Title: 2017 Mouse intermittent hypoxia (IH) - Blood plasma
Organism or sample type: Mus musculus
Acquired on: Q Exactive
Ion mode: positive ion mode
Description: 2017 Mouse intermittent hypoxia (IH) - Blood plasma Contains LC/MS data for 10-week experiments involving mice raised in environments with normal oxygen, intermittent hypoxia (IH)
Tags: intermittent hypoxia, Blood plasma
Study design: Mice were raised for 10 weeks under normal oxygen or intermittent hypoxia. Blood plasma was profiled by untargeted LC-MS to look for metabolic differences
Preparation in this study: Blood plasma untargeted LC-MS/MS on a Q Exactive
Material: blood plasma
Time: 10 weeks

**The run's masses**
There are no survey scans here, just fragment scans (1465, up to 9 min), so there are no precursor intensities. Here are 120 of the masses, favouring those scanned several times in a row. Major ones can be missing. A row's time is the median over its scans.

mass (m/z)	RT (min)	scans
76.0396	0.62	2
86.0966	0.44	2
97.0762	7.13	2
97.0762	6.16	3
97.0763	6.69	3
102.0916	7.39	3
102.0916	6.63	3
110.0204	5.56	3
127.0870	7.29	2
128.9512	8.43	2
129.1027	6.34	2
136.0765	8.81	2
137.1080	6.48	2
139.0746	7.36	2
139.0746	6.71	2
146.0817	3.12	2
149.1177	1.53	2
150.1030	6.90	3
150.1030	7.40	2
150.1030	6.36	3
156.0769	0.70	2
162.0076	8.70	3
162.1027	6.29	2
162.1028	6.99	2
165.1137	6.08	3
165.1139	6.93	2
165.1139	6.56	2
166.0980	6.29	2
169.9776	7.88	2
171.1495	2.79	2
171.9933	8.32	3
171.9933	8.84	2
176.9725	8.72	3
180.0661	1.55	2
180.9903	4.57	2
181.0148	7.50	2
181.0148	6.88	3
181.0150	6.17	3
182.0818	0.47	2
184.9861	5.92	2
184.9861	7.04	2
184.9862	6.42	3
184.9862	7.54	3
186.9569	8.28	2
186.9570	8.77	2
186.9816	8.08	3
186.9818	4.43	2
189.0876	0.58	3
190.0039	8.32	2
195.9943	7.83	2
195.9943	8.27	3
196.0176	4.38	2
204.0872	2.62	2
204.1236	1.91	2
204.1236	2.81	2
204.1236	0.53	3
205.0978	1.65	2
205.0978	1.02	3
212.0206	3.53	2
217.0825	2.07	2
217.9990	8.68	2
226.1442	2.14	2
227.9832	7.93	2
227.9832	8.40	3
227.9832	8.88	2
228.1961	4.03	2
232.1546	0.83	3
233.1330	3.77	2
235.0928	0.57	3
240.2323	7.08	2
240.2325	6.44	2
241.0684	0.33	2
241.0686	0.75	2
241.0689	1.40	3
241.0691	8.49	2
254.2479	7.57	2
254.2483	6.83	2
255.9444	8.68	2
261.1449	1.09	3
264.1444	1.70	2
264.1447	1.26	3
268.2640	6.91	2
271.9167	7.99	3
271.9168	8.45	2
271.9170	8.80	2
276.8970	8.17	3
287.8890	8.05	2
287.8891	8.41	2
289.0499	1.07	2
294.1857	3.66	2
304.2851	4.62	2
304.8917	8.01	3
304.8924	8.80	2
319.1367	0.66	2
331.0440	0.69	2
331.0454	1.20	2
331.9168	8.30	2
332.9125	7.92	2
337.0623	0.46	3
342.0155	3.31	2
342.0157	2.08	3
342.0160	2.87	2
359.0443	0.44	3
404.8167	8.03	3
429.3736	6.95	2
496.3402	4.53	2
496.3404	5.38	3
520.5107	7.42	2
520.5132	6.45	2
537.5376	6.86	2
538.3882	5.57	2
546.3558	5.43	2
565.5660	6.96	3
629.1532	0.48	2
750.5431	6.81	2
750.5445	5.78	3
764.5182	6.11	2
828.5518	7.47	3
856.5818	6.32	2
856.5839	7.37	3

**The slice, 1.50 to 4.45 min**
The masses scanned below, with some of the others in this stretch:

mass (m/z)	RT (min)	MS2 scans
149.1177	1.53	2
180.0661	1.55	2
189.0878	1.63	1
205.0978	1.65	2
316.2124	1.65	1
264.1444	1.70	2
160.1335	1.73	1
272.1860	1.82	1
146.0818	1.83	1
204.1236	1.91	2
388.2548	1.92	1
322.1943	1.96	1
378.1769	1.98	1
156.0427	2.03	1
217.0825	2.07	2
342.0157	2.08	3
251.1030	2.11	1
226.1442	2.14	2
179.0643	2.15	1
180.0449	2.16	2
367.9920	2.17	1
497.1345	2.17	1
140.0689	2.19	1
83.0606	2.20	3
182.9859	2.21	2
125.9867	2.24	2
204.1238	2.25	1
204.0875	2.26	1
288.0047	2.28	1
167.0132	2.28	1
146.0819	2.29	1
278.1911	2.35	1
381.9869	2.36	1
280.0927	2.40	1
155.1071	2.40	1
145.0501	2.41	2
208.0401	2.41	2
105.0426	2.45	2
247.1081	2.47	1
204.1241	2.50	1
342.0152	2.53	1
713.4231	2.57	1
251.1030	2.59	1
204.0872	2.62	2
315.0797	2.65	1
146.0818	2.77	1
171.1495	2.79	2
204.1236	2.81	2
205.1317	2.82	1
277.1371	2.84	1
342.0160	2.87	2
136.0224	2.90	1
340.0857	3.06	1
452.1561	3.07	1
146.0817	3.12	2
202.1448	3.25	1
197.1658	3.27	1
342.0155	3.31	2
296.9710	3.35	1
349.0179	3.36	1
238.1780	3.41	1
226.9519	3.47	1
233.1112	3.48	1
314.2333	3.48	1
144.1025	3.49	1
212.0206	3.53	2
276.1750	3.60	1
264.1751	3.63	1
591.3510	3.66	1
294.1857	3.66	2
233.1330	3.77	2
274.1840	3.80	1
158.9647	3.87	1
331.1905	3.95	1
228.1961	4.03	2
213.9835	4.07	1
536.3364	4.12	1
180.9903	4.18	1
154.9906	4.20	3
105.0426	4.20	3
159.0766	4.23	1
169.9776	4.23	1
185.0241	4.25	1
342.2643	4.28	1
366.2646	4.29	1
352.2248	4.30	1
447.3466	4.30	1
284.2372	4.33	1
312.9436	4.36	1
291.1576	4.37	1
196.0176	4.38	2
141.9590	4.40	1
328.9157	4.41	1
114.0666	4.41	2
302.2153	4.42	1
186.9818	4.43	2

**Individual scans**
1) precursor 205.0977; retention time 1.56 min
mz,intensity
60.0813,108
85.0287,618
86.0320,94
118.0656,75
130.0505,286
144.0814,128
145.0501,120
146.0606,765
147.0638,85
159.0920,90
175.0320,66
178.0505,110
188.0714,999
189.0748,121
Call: Assigned ions: 188.0714 C11H10NO2+, 146.0606 C9H8NO+, 144.0814 C10H10N+. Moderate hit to Tryptophan, NC(Cc1c[nH]c2ccccc12)C(=O)O; C11H12N2O2 as [M+H]+. The formula is firmer than the structure. Alternative with the same formula: O=C(O)CNCc1c[nH]c2ccccc12. Compound class: Indoles and derivatives.

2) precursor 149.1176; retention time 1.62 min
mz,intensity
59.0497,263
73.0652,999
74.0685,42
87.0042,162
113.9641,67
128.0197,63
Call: Fragments: 73.0652 C4H9O+, 59.0497 C3H7O+. Likely formula C7H16O3 ([M+H]+, ion C7H17O3+). (p = 0.94).
Ranked candidates for C7H16O3 [M+H]+: 1-(1-methoxypropan-2-yloxy)propan-2-ol, COCC(C)OCC(C)O (0.13); 2-(2-methoxypropoxy)propan-1-ol, COC(C)COC(C)CO (0.05); not listed (0.82)

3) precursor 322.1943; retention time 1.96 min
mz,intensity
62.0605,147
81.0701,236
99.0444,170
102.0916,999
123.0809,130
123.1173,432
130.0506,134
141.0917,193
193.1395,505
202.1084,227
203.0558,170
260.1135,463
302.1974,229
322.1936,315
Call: Fragments with one fitting formula: 123.1173 C9H15+, 123.0809 C8H11O+, 81.0701 C6H9+, 62.0605 C2H8NO+.

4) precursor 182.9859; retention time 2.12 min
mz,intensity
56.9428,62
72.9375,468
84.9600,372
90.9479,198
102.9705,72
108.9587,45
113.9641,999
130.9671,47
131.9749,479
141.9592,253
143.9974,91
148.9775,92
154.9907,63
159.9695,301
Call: Likely inorganic or metal-containing ion. (p = 0.80)

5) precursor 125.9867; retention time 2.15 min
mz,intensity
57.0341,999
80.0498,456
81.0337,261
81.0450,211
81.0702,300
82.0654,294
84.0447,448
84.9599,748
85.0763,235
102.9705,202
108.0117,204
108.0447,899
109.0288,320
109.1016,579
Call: No annotation.

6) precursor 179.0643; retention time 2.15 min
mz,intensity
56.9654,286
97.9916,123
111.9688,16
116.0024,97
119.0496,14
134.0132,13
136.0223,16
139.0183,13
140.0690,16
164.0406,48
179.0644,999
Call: Tentative composition C9H11N2S+. This spectrum alone may not be enough to confirm it.

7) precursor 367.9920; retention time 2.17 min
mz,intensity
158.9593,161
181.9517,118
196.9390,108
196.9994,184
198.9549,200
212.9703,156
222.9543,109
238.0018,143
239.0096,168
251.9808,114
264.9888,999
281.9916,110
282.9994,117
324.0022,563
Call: Likely iron adduct ion: FeC9H14NO11+. This scan alone may not settle the call. (p = 0.78)

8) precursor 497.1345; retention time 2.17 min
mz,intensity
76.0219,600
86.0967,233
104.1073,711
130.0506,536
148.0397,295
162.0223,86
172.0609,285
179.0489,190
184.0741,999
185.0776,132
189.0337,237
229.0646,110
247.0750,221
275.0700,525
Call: Fragments with one fitting formula: 130.0506 C5H8NO3+, 104.1073 C5H14NO+, 86.0967 C5H12N+. Often a marker: 104.1073 (choline); isomers are possible. Formula candidates: C20H25N4O9S+, score 0.09.

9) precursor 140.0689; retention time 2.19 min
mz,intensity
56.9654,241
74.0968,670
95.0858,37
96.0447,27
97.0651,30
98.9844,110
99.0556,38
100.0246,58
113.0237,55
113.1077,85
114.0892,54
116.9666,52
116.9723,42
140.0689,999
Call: Fragments with one fitting formula: 99.0556 C4H7N2O+.

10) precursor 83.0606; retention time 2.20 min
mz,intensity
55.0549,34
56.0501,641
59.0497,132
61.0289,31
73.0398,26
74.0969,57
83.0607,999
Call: Mass differences fit HCN to 56.0501. Tentatively Fomepizole, Cc1cn[nH]c1 (C4H6N2, [M+H]+). (p = 0.61).
Ranked candidates for C4H6N2 [M+H]+: Fomepizole, Cc1cn[nH]c1 (0.61); 4-methylimidazole, Cc1cnc[nH]1 (0.06); not listed (0.33)

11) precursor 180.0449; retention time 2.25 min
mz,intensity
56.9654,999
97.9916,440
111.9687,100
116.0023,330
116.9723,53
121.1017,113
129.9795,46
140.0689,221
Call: Likely calcium adduct ion: CaC6H10N3O+. (p = 0.52)

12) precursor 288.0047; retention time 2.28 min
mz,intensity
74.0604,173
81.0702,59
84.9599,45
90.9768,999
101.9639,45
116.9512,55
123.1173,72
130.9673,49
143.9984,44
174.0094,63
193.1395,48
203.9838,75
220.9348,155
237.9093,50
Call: Likely inorganic or metal-containing ion. (p = 0.80)

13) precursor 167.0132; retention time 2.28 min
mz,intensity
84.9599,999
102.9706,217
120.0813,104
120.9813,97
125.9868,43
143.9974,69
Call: Likely calcium adduct ion: CaC5H7N2O2+. (p = 0.86)

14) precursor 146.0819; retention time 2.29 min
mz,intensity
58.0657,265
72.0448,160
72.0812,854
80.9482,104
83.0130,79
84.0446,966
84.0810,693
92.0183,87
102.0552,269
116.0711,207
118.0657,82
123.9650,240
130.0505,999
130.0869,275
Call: Mass differences fit CH2O to 116.0711, C2H2O3 to 72.0812. Peaks explained: 130.0505 C5H8NO3+, 84.0446 C4H6NO+. Likely formula C6H11NO3 ([M+H]+, ion C6H12NO3+). (p = 0.87)

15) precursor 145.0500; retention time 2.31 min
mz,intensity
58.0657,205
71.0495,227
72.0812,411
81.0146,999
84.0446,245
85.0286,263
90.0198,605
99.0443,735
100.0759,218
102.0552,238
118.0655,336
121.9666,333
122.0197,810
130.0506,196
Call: Mass differences fit CH2O2 to 99.0443, C2H4O2 to 85.0286, C2H2O3 to 71.0495. Fragments with one fitting formula: 85.0286 C4H5O2+, 84.0446 C4H6NO+, 71.0495 C4H7O+. Often a marker: 84.0446 (glutamate or glutamine fragment); isomers are possible.

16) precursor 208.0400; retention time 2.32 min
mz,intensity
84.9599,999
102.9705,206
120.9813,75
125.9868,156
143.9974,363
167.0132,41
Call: Likely calcium adduct ion: CaC7H10N3O2+. (p = 0.80)

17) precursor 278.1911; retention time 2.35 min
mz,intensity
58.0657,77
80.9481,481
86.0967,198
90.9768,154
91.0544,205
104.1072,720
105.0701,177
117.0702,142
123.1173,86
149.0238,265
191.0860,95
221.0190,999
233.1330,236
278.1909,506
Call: Mass differences fit C2H7N to 233.1330. Assigned product ions: 233.1330 C18H17+, 91.0544 C7H7+. The ion is C20H24N+. Some main peaks are unassigned, so the spectrum may be mixed.

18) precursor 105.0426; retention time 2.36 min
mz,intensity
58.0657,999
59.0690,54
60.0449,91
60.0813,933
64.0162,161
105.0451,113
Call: The ion is C4H6N2Na+. This ion alone may not settle the call.

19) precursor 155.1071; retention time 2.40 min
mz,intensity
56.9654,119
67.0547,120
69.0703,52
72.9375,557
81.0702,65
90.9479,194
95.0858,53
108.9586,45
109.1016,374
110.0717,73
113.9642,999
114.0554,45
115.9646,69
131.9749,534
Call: Mass differences fit CH2O2 to 109.1016. Likely formula C9H14O2 ([M+H]+, ion C9H15O2+). Some main peaks are unassigned, so the spectrum may be mixed.

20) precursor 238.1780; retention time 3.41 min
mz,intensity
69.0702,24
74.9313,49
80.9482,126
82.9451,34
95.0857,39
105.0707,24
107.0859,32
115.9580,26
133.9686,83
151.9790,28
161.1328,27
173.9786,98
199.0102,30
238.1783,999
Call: The ion is C12H25NNaO2+. This ion alone may not settle the call.

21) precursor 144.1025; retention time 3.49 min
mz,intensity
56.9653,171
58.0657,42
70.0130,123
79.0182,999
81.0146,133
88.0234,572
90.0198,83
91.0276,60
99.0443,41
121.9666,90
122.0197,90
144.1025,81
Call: Fragments: 99.0443 C5H7O2+, 79.0182 C5H3O+, 58.0657 C3H8N+. Tentative composition C7H14NO2+. Some main peaks are unassigned, so the spectrum may be mixed.

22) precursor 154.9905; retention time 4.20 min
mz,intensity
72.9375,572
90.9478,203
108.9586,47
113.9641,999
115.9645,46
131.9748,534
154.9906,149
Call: Likely inorganic or metal-containing ion. (p = 0.80)

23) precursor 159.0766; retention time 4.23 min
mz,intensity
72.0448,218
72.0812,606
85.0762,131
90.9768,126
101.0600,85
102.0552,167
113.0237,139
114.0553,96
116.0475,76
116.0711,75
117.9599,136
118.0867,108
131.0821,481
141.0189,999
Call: Mass differences fit CO to 131.0821, C2H2O3 to 85.0762. Fragments: 131.0821 C5H11N2O2+, 72.0812 C4H10N+. Tentative composition C6H11N2O3+. (p = 0.69).
Ranked candidates for C6H10N2O3 [M+H]+: 5-methyl-6-oxopiperazine-2-carboxylic acid, CC1NCC(C(=O)O)NC1=O (0.07); CC(=N)C(=O)NC(C)C(=O)O (in silico) (0.06); CC1NC(C(=O)O)CNC1=O (in silico) (0.03); not listed (0.84)

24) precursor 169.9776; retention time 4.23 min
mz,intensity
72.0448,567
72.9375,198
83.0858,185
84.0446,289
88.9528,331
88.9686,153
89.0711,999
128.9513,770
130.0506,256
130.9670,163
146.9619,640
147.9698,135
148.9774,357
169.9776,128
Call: Likely inorganic or metal-containing ion. (p = 0.80)

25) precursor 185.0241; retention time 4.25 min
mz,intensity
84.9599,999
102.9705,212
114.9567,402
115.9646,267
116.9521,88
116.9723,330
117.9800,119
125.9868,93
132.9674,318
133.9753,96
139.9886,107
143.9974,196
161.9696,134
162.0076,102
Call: Likely inorganic or metal-containing ion. (p = 0.80)

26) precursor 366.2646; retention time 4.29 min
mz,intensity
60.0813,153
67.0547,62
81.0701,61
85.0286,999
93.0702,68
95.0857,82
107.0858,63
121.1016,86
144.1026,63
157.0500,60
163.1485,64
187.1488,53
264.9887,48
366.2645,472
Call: Peaks explained: 121.1016 C9H13+, 95.0857 C7H11+, 85.0286 C4H5O2+, 60.0813 C3H10N+. Tentatively the lipid CAR 14:3 (C21H35NO4, [M+H]+). (p = 0.68)

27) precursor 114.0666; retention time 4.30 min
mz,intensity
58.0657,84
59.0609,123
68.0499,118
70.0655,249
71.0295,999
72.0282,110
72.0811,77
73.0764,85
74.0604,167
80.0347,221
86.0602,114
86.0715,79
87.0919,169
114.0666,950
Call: Tentative composition C4H8N3O+. This spectrum alone may not be enough to confirm it.

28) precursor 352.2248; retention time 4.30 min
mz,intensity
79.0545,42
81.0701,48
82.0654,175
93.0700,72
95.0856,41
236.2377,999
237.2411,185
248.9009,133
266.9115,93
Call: Fragments: 93.0700 C7H9+, 82.0654 C5H8N+. The ion is C16H35NO5P+. Some main peaks are unassigned, so the spectrum may be mixed.

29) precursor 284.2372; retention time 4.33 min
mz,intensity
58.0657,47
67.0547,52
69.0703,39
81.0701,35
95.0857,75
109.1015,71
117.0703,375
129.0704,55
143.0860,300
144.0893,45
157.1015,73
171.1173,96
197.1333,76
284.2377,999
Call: Fragment formulas: 197.1333 C15H17+, 171.1173 C13H15+, 157.1015 C12H13+, 143.0860 C11H11+, 117.0703 C9H9+, 95.0857 C7H11+. Likely formula C20H29N ([M+H]+, ion C20H30N+). (p = 0.90).
Ranked candidates for C20H29N [M+H]+: CN(C)CCC=C1c2ccccc2CCC2CCCCC12 (0.28); not listed (0.72)

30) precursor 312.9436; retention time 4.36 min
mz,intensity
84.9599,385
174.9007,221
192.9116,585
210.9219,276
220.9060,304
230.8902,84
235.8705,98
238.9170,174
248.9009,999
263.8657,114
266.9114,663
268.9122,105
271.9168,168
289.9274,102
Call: Likely inorganic or metal-containing ion. (p = 0.80)

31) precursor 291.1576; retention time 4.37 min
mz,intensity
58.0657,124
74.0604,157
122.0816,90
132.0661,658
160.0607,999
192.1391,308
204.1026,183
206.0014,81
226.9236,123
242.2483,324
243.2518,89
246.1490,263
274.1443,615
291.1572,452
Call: Tentative composition C15H24NaO4+. This spectrum alone may not be enough to confirm it. Some main peaks are unassigned, so the spectrum may be mixed.

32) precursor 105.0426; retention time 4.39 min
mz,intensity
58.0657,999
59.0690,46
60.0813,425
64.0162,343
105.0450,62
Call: The ion is C4H6N2Na+. This ion alone may not settle the call.

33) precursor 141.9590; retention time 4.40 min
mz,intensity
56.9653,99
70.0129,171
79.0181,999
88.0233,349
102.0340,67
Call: No confident match or formula.

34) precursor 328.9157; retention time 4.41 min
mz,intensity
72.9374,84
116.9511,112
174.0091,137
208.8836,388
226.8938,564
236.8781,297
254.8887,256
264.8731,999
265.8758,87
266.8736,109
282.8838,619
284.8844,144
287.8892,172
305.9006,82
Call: Likely inorganic or metal-containing ion. (p = 0.80)

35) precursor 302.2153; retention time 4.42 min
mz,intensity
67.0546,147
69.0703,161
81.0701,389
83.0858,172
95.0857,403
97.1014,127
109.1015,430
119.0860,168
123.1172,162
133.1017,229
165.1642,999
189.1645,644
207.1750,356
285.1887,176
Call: Mass differences fit NH3 to 285.1887. Fragment formulas: 207.1750 C14H23O+, 189.1645 C14H21+, 165.1642 C12H21+, 109.1015 C8H13+, 95.0857 C7H11+, 81.0701 C6H9+. Tentative composition C16H32NO2S+. (p = 0.81)

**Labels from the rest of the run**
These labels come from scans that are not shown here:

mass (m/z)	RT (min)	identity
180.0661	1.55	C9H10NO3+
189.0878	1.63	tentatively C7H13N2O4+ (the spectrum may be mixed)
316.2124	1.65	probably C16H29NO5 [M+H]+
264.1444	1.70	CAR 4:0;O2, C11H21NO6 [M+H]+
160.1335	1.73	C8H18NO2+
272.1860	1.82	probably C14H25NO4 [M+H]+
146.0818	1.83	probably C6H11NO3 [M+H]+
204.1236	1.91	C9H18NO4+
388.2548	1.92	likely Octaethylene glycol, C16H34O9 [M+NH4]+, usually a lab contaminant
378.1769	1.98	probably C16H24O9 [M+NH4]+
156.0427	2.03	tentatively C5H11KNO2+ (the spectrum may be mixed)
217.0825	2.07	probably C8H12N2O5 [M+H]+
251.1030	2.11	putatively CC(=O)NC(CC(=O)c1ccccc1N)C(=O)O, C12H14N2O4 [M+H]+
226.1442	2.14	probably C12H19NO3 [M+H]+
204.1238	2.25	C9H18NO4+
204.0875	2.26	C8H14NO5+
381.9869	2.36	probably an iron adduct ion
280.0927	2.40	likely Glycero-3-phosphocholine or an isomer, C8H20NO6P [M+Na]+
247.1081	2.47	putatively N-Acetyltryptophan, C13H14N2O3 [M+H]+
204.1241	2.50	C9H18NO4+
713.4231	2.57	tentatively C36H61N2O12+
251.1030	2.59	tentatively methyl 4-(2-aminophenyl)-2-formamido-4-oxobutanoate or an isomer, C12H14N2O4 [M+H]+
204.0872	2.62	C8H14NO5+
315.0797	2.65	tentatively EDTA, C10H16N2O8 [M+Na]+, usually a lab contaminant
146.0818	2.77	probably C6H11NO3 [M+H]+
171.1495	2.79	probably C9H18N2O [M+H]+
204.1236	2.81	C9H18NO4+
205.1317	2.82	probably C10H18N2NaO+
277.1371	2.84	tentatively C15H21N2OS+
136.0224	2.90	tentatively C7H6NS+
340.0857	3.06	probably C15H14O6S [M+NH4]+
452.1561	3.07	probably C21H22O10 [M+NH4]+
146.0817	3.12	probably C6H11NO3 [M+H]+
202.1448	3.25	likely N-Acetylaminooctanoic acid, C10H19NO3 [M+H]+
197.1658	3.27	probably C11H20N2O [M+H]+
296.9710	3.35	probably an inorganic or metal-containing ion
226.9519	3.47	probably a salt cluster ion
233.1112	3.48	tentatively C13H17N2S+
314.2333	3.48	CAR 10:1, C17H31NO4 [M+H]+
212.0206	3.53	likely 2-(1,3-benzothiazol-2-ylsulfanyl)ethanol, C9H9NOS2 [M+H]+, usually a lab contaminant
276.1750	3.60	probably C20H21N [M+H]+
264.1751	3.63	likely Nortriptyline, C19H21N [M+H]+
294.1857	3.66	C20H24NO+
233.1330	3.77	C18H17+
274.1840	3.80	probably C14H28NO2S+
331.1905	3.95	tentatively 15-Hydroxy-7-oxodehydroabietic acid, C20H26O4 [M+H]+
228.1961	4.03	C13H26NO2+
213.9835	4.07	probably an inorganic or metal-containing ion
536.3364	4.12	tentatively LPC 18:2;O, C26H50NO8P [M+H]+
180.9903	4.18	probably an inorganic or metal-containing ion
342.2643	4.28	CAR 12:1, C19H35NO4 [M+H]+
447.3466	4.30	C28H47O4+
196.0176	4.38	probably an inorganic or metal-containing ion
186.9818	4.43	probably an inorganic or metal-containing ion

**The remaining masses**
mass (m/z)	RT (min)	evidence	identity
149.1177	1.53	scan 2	probably C7H16O3 [M+H]+
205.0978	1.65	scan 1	tentatively Tryptophan or an isomer, C11H12N2O2 [M+H]+
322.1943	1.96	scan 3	unknown
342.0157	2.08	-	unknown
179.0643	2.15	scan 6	tentatively C9H11N2S+
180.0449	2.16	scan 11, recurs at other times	probably a calcium adduct ion (perhaps background, or a peak's tail)
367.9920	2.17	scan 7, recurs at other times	probably an iron adduct ion (perhaps background, or a peak's tail)
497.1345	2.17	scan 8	unknown
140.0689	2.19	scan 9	unknown
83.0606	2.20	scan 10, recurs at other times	tentatively Fomepizole, C4H6N2 [M+H]+ (perhaps background, or a peak's tail)
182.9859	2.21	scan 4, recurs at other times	probably an inorganic or metal-containing ion (perhaps background, or a peak's tail)
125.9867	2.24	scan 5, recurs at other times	unknown (perhaps background, or a peak's tail)
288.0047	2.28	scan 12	probably an inorganic or metal-containing ion
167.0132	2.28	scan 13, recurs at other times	probably a calcium adduct ion (perhaps background, or a peak's tail)
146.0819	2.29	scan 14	probably C6H11NO3 [M+H]+
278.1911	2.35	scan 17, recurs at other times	probably C20H24N+ (the spectrum may be mixed) (perhaps background, or a peak's tail)
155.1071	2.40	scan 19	probably C9H14O2 [M+H]+ (the spectrum may be mixed)
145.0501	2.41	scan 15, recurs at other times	unknown (perhaps background, or a peak's tail)
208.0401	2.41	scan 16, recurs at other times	probably a calcium adduct ion (perhaps background, or a peak's tail)
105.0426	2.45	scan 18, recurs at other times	probably C4H6N2Na+ (perhaps background, or a peak's tail)
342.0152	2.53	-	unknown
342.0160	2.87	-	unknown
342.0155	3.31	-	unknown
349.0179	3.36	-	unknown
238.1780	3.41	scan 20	probably C12H25NNaO2+
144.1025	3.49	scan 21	tentatively C7H14NO2+ (the spectrum may be mixed)
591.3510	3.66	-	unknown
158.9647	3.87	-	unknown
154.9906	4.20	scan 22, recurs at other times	probably an inorganic or metal-containing ion (perhaps background, or a peak's tail)
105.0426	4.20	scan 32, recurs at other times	probably C4H6N2Na+ (perhaps background, or a peak's tail)
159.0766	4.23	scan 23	tentatively C6H11N2O3+
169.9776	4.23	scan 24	probably an inorganic or metal-containing ion
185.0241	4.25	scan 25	probably an inorganic or metal-containing ion
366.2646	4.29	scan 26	tentatively CAR 14:3, C21H35NO4 [M+H]+
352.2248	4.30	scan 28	probably C16H35NO5P+ (the spectrum may be mixed)
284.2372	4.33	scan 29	probably C20H29N [M+H]+
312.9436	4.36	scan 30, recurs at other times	probably an inorganic or metal-containing ion (perhaps background, or a peak's tail)
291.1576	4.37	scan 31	tentatively C15H24NaO4+ (the spectrum may be mixed)
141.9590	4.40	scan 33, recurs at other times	unknown (perhaps background, or a peak's tail)
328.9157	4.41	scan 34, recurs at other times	probably an inorganic or metal-containing ion (perhaps background, or a peak's tail)
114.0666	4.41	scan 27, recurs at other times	tentatively C4H8N3O+ (perhaps background, or a peak's tail)
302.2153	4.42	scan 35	tentatively C16H32NO2S+